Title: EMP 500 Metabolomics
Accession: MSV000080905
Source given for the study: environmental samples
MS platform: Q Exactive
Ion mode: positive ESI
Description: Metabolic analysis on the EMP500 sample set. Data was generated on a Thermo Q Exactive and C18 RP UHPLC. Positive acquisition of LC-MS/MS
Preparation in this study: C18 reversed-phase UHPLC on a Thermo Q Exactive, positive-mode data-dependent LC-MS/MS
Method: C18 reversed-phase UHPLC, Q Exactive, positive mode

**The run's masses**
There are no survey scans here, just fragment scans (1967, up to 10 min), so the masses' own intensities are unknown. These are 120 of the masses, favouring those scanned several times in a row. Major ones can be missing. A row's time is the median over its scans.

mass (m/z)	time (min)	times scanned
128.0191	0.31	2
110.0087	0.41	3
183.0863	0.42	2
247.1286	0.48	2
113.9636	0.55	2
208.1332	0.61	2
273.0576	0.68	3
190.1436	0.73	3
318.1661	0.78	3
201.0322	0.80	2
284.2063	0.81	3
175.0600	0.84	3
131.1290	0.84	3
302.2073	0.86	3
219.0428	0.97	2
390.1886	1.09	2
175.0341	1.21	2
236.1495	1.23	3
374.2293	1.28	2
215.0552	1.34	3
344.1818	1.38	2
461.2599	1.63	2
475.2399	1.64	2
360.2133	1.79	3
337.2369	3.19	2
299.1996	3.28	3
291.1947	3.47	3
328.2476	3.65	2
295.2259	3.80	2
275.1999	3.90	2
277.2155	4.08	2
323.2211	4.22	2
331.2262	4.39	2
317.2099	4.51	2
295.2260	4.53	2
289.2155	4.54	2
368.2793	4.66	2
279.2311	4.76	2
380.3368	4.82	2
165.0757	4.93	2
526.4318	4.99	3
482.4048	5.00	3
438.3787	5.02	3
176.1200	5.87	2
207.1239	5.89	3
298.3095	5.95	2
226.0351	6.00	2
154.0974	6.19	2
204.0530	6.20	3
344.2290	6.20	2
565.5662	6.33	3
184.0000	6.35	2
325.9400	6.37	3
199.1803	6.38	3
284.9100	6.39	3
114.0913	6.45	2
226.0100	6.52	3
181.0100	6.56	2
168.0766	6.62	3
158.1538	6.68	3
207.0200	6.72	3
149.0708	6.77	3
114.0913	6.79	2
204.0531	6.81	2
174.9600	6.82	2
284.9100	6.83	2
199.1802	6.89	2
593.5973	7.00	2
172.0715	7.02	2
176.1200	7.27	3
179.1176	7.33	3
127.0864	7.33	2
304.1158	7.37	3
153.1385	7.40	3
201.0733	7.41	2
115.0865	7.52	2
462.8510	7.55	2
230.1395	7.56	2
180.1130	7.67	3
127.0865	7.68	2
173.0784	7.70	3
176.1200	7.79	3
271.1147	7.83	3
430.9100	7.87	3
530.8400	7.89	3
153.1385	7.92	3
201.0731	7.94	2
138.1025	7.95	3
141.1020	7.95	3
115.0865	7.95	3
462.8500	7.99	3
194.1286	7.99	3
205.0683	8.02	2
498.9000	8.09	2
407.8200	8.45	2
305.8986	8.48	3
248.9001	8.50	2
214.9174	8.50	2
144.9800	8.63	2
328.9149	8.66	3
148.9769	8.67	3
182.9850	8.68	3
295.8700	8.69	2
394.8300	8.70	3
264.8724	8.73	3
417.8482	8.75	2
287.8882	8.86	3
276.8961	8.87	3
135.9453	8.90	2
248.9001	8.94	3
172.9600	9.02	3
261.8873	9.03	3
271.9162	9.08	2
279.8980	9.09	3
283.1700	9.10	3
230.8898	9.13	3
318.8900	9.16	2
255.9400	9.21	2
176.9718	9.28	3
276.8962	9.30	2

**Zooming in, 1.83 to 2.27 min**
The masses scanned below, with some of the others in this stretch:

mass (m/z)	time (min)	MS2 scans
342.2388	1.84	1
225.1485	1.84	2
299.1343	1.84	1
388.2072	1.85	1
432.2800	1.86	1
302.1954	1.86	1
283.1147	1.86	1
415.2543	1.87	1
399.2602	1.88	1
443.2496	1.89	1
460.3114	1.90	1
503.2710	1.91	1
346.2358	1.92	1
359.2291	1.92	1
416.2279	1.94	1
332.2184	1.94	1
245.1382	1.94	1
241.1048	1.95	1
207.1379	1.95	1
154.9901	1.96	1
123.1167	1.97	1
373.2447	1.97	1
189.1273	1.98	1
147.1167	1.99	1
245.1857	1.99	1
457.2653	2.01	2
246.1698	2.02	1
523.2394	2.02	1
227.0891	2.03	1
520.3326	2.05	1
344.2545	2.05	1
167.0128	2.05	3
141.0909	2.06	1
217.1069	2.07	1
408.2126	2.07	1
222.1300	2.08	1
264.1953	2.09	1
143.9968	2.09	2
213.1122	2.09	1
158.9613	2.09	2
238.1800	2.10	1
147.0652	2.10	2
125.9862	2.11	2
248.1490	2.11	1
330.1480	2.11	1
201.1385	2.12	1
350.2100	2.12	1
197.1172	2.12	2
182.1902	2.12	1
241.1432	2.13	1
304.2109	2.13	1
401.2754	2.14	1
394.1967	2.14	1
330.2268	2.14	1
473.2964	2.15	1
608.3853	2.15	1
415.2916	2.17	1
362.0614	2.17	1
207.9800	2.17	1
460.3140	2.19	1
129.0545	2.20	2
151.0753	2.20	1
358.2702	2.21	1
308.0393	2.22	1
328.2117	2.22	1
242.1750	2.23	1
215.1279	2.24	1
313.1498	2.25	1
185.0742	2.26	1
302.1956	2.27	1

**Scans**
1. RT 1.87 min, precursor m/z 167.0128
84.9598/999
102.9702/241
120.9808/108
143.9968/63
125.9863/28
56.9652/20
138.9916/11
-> Likely inorganic or metal-containing ion. Estimated probability 0.80.

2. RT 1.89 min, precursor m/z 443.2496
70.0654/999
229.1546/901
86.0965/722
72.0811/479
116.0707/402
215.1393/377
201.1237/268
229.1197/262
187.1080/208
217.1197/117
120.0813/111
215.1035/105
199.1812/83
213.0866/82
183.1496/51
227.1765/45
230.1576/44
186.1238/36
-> Ion C20H35N4O7+, likely [M+H]+ of C20H34N4O7; structure open. Estimated probability 0.98.
Fragment ions:
- 229.1546 = C11H21N2O3+
- 229.1197 = C13H15N3O+•
- 227.1765 = C12H23N2O2+
- 215.1393 = C10H19N2O3+
- 215.1035 = C9H15N2O4+
- 213.0866 = C9H13N2O4+
- 201.1237 = C9H17N2O3+
- 199.1812 = C11H23N2O+
- 187.1080 = C8H15N2O3+
- 183.1496 = C10H19N2O+
- 120.0813 = C8H10N+
- 116.0707 = C5H10NO2+
- 86.0965 = C5H12N+
- 72.0811 = C4H10N+
- 70.0654 = C4H8N+

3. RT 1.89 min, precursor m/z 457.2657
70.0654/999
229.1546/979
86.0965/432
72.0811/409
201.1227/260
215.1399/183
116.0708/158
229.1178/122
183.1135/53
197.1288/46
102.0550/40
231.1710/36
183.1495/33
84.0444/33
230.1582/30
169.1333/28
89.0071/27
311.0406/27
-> The ion is C21H37N4O7+. Estimated probability 0.99.
Fragment ions:
- 229.1546 = C11H21N2O3+
- 229.1178 = C10H17N2O4+
- 215.1399 = C10H19N2O3+
- 201.1227 = C9H17N2O3+
- 197.1288 = C10H17N2O2+
- 183.1135 = C9H15N2O2+
- 116.0708 = C5H10NO2+
- 86.0965 = C5H12N+
- 72.0811 = C4H10N+
- 70.0654 = C4H8N+

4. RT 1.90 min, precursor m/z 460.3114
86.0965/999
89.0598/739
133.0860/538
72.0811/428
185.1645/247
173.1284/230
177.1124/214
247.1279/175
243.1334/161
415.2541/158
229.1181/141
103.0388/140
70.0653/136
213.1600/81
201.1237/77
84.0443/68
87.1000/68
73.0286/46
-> Ion formula probably C20H46NO10+. This scan alone may not settle the call. Estimated probability 0.75.
Fragment ions:
- 415.2541 = C18H39O10+ (C2H7N lost)
- 177.1124 = C8H17O4+
- 133.0860 = C6H13O3+
- 103.0388 = C4H7O3+
- 89.0598 = C4H9O2+
- 73.0286 = C3H5O2+

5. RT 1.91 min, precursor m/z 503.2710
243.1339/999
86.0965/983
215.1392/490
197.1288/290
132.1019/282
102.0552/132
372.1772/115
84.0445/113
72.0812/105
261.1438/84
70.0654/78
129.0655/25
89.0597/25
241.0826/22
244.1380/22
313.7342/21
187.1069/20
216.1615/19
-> [M+H]+ of C22H38N4O9; a weak lead is CC(C)CC(N)C(=O)NC(CCC(=O)O)C(=O)NC(CCC(=O)O)C(=O)NC(CC(C)C)C(=O)O or something close to it. Estimated probability 0.52. Class: Polypeptides.
Fragment ions:
- 372.1772 = C16H26N3O7+
- 261.1438 = C11H21N2O5+
- 243.1339 = C11H19N2O4+
- 215.1392 = C10H19N2O3+
- 197.1288 = C10H17N2O2+
- 132.1019 = C6H14NO2+
- 102.0552 = C4H8NO2+
- 86.0965 = C5H12N+
- 84.0445 = C4H6NO+
- 72.0812 = C4H10N+
- 70.0654 = C4H8N+
Candidates for C22H38N4O9 [M+H]+, with the chance of each:
- CC(C)CC(N)C(=O)NC(CCC(=O)O)C(=O)NC(CCC(=O)O)C(=O)NC(CC(C)C)C(=O)O (0.34)
- none of these (0.66)

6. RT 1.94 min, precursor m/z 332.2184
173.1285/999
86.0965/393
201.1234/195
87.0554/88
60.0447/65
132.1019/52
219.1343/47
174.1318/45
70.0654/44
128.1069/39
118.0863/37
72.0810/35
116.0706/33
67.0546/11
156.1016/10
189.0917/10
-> Ion C15H30N3O5+, likely [M+H]+ of C15H29N3O5; structure open. Estimated probability 0.99. Class: Carboxylic acids and derivatives.
Fragment ions:
- 219.1343 = C9H19N2O4+
- 201.1234 = C9H17N2O3+
- 173.1285 = C8H17N2O2+
- 132.1019 = C6H14NO2+
- 87.0554 = C3H7N2O+
- 86.0965 = C5H12N+
- 70.0654 = C4H8N+
- 60.0447 = C2H6NO+
Candidates for C15H29N3O5 [M+H]+, with the chance of each:
- Ser-Ile-Ile, CCC(C)C(NC(=O)C(NC(=O)C(N)CO)C(C)CC)C(=O)O (0.16)
- Ser-Ile-Leu, CCC(C)C(NC(=O)C(N)CO)C(=O)NC(CC(C)C)C(=O)O (0.10)
- Ser-Leu-Leu, CC(C)CC(NC(=O)C(CC(C)C)NC(=O)C(N)CO)C(=O)O (0.04)
- Ser-Leu-Ile, CCC(C)C(NC(=O)C(CC(C)C)NC(=O)C(N)CO)C(=O)O (0.04)
- none of these (0.66)

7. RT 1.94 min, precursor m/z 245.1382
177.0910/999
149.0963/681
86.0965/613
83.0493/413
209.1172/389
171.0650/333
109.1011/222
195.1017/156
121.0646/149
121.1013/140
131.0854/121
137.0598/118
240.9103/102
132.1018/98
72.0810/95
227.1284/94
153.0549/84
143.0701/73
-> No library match. No formula scored well. Mass differences fit 2 H2O to 209.1172. By mass alone: 121.1013 C9H13+, 109.1011 C8H13+, 86.0965 C5H12N+, 83.0493 C5H7O+, 72.0810 C4H10N+. Possible markers: 86.0965 (leucine or isoleucine immonium).

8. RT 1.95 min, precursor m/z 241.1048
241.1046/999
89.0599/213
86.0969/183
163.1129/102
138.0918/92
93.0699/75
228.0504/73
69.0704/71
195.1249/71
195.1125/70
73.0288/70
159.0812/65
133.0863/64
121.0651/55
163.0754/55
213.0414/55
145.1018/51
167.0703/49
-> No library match. No formula scored well. By mass alone: 138.0918 C8H12NO+, 133.0863 C6H13O3+, 89.0599 C4H9O2+, 86.0969 C5H12N+, 73.0288 C3H5O2+, 69.0704 C5H9+. Possible markers: 133.0863 (polyethylene glycol unit), 89.0599 (polyethylene glycol unit), 86.0969 (leucine or isoleucine immonium).

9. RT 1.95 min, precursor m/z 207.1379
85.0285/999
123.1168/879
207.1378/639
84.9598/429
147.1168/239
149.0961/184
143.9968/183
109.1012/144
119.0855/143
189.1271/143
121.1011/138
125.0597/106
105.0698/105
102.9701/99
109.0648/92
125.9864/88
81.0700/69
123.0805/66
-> Ion C13H19O2+, likely [M+H]+ of C13H18O2; structure open. Estimated probability 0.88.
Fragment ions:
- 207.1378 = precursor
- 189.1271 = C13H17O+ (H2O lost)
- 149.0961 = C10H13O+ (C3H6O lost)
- 147.1168 = C11H15+ (C2H4O2 lost)
- 125.0597 = C7H9O2+ (C6H10 lost)
- 123.1168 = C9H15+ (C4H4O2 lost)
- 123.0805 = C8H11O+ (C5H8O lost)
- 121.1011 = C9H13+ (C4H6O2 lost)
- 119.0855 = C9H11+ (C4H8O2 lost)
- 109.1012 = C8H13+ (C5H6O2 lost)
- 109.0648 = C7H9O+ (C6H10O lost)
- 105.0698 = C8H9+
- 85.0285 = C4H5O2+
- 81.0700 = C6H9+

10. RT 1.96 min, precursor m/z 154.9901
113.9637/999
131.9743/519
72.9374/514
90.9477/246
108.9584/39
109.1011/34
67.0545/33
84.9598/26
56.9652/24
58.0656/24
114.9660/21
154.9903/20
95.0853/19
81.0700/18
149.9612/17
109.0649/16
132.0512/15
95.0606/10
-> Likely inorganic or metal-containing ion. Estimated probability 0.80.

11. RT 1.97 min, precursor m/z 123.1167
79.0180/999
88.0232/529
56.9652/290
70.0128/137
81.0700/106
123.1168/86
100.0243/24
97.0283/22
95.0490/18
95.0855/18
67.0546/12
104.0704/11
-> Ion formula probably C9H15+. Much of the strong signal is not assigned to this ion.

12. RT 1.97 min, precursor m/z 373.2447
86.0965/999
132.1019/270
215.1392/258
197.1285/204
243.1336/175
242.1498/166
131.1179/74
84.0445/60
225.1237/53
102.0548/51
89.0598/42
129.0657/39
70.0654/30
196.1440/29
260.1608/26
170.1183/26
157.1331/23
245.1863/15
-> [M+H]+ of C17H32N4O5; a weak lead is Gln-Leu-Ile, CCC(C)C(NC(=O)C(CC(C)C)NC(=O)C(N)CCC(N)=O)C(=O)O or something close to it. Estimated probability 0.51. Class: Carboxylic acids and derivatives.
Fragment ions:
- 243.1336 = C11H19N2O4+
- 242.1498 = C11H20N3O3+
- 225.1237 = C11H17N2O3+
- 215.1392 = C10H19N2O3+
- 197.1285 = C10H17N2O2+
- 132.1019 = C6H14NO2+
- 131.1179 = C6H15N2O+
- 102.0548 = C4H8NO2+
- 86.0965 = C5H12N+
- 84.0445 = C4H6NO+

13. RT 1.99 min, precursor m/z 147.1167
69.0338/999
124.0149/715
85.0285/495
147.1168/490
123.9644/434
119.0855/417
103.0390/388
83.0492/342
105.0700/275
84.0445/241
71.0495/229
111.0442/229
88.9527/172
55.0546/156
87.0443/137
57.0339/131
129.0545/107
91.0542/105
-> Ion formula probably C11H15+. Possibly formed in the source. Much of the strong signal is not assigned to this ion.

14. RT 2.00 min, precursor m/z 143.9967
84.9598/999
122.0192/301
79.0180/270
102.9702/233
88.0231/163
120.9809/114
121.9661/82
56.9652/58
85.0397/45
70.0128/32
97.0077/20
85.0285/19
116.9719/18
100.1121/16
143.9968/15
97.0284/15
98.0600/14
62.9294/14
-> Likely inorganic or metal-containing ion. This scan alone may not settle the call. Estimated probability 0.78.

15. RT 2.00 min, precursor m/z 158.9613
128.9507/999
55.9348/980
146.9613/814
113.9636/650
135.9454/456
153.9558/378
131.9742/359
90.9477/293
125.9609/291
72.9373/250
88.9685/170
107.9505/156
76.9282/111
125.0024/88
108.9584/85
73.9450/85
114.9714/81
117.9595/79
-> Likely salt cluster ion. Estimated probability 0.80.

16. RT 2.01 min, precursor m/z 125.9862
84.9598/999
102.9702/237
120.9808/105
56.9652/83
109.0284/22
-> Probably not a sample metabolite as such: calcium adduct ion, CaC3H4NO2+. Estimated probability 0.65.

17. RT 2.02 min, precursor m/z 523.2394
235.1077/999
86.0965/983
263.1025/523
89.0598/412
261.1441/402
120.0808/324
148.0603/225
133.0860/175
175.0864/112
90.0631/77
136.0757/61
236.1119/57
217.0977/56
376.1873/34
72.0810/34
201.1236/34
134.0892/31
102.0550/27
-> Ion C24H35N4O9+, likely [M+H]+ of C24H34N4O9; structure open. Estimated probability 0.71. Class: Polypeptides.
Fragment ions:
- 263.1025 = C13H15N2O4+
- 261.1441 = C11H21N2O5+
- 235.1077 = C12H15N2O3+
- 217.0977 = C12H13N2O2+
- 175.0864 = C10H11N2O+
- 148.0603 = C5H10NO4+
- 136.0757 = C8H10NO+
- 133.0860 = C6H13O3+
- 120.0808 = C8H10N+
- 89.0598 = C4H9O2+
- 86.0965 = C5H12N+

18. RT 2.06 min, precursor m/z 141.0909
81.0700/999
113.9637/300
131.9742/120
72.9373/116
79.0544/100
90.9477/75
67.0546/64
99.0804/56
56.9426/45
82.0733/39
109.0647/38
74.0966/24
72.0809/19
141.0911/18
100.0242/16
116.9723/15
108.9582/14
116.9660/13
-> The ion is C8H13O2+. Estimated probability 1.00.
Fragment ions:
- 141.0911 = precursor
- 99.0804 = C6H11O+ (C2H2O lost)
- 81.0700 = C6H9+ (C2H4O2 lost)
- 79.0544 = C6H7+ (C2H6O2 lost)
- 67.0546 = C5H7+ (C3H6O2 lost)

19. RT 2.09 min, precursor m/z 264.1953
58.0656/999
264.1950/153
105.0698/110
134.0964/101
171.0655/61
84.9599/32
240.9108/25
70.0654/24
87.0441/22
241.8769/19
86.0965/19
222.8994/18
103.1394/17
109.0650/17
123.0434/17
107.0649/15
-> [M+H]+ of C16H25NO2; a weak lead is Tramadol, COc1cccc(C2(O)CCCCC2CN(C)C)c1 or something close to it. Estimated probability 0.59.
Fragment ions:
- 264.1950 = precursor
- 134.0964 = C9H12N+
- 105.0698 = C8H9+
- 58.0656 = C3H8N+
Candidates for C16H25NO2 [M+H]+, with the chance of each:
- Tramadol, COc1cccc(C2(O)CCCCC2CN(C)C)c1 (0.35)
- Desvenlafaxine, CN(C)CC(c1ccc(O)cc1)C1(O)CCCCC1 (0.10)
- CC1CCCC(CN(C)C)C1(O)c1cccc(O)c1 (0.07)
- 3-[2-[(dimethylamino)methyl]-1-methoxycyclohexyl]phenol, COC1(c2cccc(O)c2)CCCCC1CN(C)C (0.03)
- CC1CCC(CN(C)C)C(O)(c2cccc(O)c2)C1 (0.03)
- none of these (0.42)

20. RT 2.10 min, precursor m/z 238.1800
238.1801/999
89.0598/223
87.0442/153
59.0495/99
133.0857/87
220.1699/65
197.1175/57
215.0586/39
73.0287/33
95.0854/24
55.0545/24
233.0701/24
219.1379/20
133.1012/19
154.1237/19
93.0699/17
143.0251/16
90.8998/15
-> The ion is C14H24NO2+. Estimated probability 0.90.
Fragment ions:
- 238.1801 = precursor
- 220.1699 = C14H22NO+ (H2O lost)
- 133.1012 = C10H13+
- 95.0854 = C7H11+
- 93.0699 = C7H9+
- 87.0442 = C4H7O2+
- 73.0287 = C3H5O2+
- 59.0495 = C3H7O+
- 55.0545 = C4H7+

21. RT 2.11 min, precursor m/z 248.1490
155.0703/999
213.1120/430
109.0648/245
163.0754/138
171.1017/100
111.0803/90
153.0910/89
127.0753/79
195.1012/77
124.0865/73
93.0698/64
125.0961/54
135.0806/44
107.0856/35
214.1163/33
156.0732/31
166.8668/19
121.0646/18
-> Ion C11H22NO5+, likely [M+NH4]+ of C11H18O5; structure open. Estimated probability 0.99.
Fragment ions:
- 213.1120 = C11H17O4+ (H2O + NH3 lost)
- 195.1012 = C11H15O3+ (2 H2O + NH3 lost)
- 171.1017 = C9H15O3+ (C2H7NO2 lost)
- 163.0754 = C10H11O2+
- 155.0703 = C8H11O3+
- 153.0910 = C9H13O2+
- 135.0806 = C9H11O+
- 127.0753 = C7H11O2+
- 125.0961 = C8H13O+
- 111.0803 = C7H11O+
- 109.0648 = C7H9O+
- 93.0698 = C7H9+

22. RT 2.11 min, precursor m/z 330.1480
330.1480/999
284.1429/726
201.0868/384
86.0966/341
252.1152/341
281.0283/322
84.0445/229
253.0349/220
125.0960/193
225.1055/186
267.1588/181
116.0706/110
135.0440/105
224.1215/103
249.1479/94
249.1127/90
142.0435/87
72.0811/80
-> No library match. Formula candidates: C14H24N3O4S+ 0.63. If right, neutral C14H23N3O4S, [M+H]+. Under C14H24N3O4S+: fragment formulas: 284.1429 C13H22N3O2S+, 252.1152 C12H18N3OS+, 225.1055 C11H17N2OS+, 224.1215 C11H18N3S+, 201.0868 C8H13N2O4+, 142.0435 C5H8N3S+, 135.0440 C8H7O2+, 125.0960 C8H13O+, 116.0706 C5H10NO2+, 86.0966 C5H12N+, 84.0445 C4H6NO+, 72.0811 C4H10N+. Mass differences fit CH2O2 to 284.1429.

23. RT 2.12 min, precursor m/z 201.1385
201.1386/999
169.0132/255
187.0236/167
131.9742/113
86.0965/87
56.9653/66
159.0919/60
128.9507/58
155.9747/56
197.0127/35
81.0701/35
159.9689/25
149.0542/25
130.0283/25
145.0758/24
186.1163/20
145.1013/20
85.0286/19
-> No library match. No formula scored well. Mass differences fit C3H6 to 159.0919. By mass alone: 159.0919 C10H11N2+, 145.1013 C11H13+, 145.0758 C9H9N2+, 81.0701 C6H9+. Possible markers: 159.0919 (tryptophan immonium).

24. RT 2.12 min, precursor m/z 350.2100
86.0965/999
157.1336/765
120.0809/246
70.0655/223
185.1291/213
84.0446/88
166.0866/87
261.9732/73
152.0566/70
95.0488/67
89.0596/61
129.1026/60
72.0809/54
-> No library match. Formula candidates: C15H32N3O4S+ 0.70. If right, neutral C15H31N3O4S, [M+H]+. Under C15H32N3O4S+: peaks explained: 185.1291 C9H17N2O2+, 166.0866 C9H12NO2+, 157.1336 C8H17N2O+, 129.1026 C6H13N2O+, 120.0809 C8H10N+, 95.0488 C6H7O+, 86.0965 C5H12N+, 84.0446 C4H6NO+, 72.0809 C4H10N+, 70.0655 C4H8N+.

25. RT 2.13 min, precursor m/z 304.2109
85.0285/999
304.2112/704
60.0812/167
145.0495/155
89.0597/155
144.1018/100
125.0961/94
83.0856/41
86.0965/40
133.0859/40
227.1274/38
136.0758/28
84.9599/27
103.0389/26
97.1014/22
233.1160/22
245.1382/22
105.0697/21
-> acylcarnitine; CAR 8:0;O; C15H29NO5; [M+H]+.
Fragment ions:
- 304.2112 = precursor
- 145.0495 = C6H9O4+
- 144.1018 = C7H14NO2+
- 125.0961 = C8H13O+
- 89.0597 = C4H9O2+
- 86.0965 = C5H12N+
- 85.0285 = C4H5O2+
- 83.0856 = C6H11+
- 60.0812 = C3H10N+

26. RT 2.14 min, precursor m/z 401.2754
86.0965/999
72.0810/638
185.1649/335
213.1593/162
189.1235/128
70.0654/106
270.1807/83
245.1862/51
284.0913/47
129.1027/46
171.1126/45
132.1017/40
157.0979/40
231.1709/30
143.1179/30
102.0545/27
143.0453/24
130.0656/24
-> Ion C19H37N4O5+, likely [M+H]+ of C19H36N4O5; structure open. Estimated probability 0.97. Class: Polypeptides.
Fragment ions:
- 270.1807 = C13H24N3O3+
- 245.1862 = C12H25N2O3+
- 213.1593 = C11H21N2O2+
- 189.1235 = C8H17N2O3+
- 185.1649 = C10H21N2O+
- 171.1126 = C8H15N2O2+
- 132.1017 = C6H14NO2+
- 129.1027 = C6H13N2O+
- 86.0965 = C5H12N+
- 72.0810 = C4H10N+
- 70.0654 = C4H8N+

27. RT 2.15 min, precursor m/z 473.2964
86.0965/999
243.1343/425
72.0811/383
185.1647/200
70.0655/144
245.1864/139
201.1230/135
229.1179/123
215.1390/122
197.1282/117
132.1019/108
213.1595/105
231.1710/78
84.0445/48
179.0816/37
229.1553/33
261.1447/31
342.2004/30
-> Ion C22H41N4O7+, likely [M+H]+ of C22H40N4O7; structure open. Estimated probability 0.98.
Fragment ions:
- 245.1864 = C12H25N2O3+
- 243.1343 = C11H19N2O4+
- 231.1710 = C11H23N2O3+
- 229.1179 = C10H17N2O4+
- 215.1390 = C10H19N2O3+
- 213.1595 = C11H21N2O2+
- 201.1230 = C9H17N2O3+
- 197.1282 = C10H17N2O2+
- 185.1647 = C10H21N2O+
- 132.1019 = C6H14NO2+
- 86.0965 = C5H12N+
- 84.0445 = C4H6NO+
- 72.0811 = C4H10N+
- 70.0655 = C4H8N+

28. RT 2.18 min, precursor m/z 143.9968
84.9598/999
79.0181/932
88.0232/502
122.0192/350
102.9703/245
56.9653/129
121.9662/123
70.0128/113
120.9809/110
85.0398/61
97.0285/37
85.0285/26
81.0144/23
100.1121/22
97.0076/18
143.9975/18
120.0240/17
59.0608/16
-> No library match. No formula scored well. By mass alone: 79.0181 C5H3O+.

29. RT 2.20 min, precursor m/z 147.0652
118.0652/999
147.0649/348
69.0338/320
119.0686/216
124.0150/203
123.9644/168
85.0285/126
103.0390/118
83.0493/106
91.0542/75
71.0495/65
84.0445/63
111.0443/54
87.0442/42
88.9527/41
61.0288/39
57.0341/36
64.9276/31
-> The ion is C6H11O4+.

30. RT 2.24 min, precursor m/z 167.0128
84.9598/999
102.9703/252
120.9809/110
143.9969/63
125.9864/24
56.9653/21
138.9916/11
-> Likely inorganic or metal-containing ion. Estimated probability 0.80.

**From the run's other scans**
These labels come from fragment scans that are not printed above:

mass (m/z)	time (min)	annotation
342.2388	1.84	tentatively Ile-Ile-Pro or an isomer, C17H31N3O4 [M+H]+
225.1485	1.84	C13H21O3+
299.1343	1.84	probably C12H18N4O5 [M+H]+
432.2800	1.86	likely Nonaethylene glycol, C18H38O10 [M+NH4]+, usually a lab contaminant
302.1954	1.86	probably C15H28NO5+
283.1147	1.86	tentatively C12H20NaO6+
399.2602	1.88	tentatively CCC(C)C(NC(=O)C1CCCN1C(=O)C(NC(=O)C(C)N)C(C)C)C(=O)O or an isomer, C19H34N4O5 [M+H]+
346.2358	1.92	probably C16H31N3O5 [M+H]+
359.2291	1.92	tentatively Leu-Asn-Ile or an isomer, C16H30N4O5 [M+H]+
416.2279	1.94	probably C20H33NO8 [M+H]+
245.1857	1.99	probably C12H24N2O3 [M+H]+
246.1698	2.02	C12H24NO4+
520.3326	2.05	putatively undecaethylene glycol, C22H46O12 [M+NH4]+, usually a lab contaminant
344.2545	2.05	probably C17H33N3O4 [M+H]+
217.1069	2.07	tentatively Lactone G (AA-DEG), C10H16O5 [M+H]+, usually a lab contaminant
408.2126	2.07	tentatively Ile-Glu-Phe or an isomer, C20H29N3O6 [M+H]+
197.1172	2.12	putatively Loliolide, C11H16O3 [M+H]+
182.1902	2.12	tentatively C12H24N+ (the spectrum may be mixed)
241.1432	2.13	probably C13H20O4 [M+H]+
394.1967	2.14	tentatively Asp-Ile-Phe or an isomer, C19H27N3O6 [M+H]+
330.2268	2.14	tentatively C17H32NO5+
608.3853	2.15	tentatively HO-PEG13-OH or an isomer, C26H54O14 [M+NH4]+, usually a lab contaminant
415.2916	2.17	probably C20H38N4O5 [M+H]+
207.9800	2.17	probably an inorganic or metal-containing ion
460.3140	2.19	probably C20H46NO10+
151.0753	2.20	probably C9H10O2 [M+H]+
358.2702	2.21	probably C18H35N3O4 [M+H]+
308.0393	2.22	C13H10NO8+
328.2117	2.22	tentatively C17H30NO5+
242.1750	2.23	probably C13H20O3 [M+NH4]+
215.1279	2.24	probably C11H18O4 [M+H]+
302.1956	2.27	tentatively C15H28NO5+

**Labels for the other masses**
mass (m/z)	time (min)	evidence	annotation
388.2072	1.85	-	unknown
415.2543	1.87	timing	probably [M+H]+ of the molecule that gives 432.2800 (likely Nonaethylene glycol), usually a lab contaminant
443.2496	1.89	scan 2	probably C20H34N4O7 [M+H]+
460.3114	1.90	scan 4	tentatively C20H46NO10+
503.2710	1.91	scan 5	tentatively CC(C)CC(N)C(=O)NC(CCC(=O)O)C(=O)NC(CCC(=O)O)C(=O)NC(CC(C)C)C(=O)O or an isomer, C22H38N4O9 [M+H]+
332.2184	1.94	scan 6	probably C15H29N3O5 [M+H]+
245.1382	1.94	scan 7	unknown
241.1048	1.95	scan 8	unknown
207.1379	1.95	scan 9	probably C13H18O2 [M+H]+
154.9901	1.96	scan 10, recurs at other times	probably an inorganic or metal-containing ion (perhaps background, or a peak's tail)
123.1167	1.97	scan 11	tentatively C9H15+ (the spectrum may be mixed)
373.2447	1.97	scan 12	tentatively Gln-Leu-Ile or an isomer, C17H32N4O5 [M+H]+
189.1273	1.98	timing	probably [M+H-H2O]+ of the molecule that gives 207.1379 (C13H18O2)
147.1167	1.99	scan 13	tentatively C11H15+ (the spectrum may be mixed)
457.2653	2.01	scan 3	C21H37N4O7+
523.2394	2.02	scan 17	probably C24H34N4O9 [M+H]+
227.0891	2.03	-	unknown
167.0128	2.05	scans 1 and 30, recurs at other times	probably an inorganic or metal-containing ion (perhaps background, or a peak's tail)
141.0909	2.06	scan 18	C8H13O2+
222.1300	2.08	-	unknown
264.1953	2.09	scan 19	tentatively Tramadol or an isomer, C16H25NO2 [M+H]+
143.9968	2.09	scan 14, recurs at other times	probably an inorganic or metal-containing ion (perhaps background, or a peak's tail)
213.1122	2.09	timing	probably [M+H-H2O]+ of the molecule that gives 248.1490 (C11H18O5)
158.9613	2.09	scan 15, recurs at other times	probably a salt cluster ion (perhaps background, or a peak's tail)
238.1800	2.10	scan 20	C14H24NO2+
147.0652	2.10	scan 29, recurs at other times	probably C6H11O4+ (perhaps background, or a peak's tail)
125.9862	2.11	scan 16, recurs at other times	probably a calcium adduct ion (perhaps background, or a peak's tail)
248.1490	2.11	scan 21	probably C11H18O5 [M+NH4]+
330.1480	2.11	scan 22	unknown
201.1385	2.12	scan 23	unknown
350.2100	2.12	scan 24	unknown
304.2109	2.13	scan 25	CAR 8:0;O, C15H29NO5 [M+H]+
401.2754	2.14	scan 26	probably C19H36N4O5 [M+H]+
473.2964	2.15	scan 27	probably C22H40N4O7 [M+H]+
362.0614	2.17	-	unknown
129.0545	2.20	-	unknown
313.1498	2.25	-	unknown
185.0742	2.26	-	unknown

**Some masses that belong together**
- At 1.86 min, 2 masses probably come from one molecule, likely Nonaethylene glycol (C18H38O10), usually a lab contaminant: 432.2800 [M+NH4]+ and 415.2543 [M+H]+.
- At 1.95 min, 2 masses probably come from one molecule, C13H18O2: 207.1379 [M+H]+ and 189.1273 [M+H-H2O]+.
- At 2.11 min, 2 masses probably come from one molecule, C11H18O5: 248.1490 [M+NH4]+ and 213.1122 [M+H-H2O]+.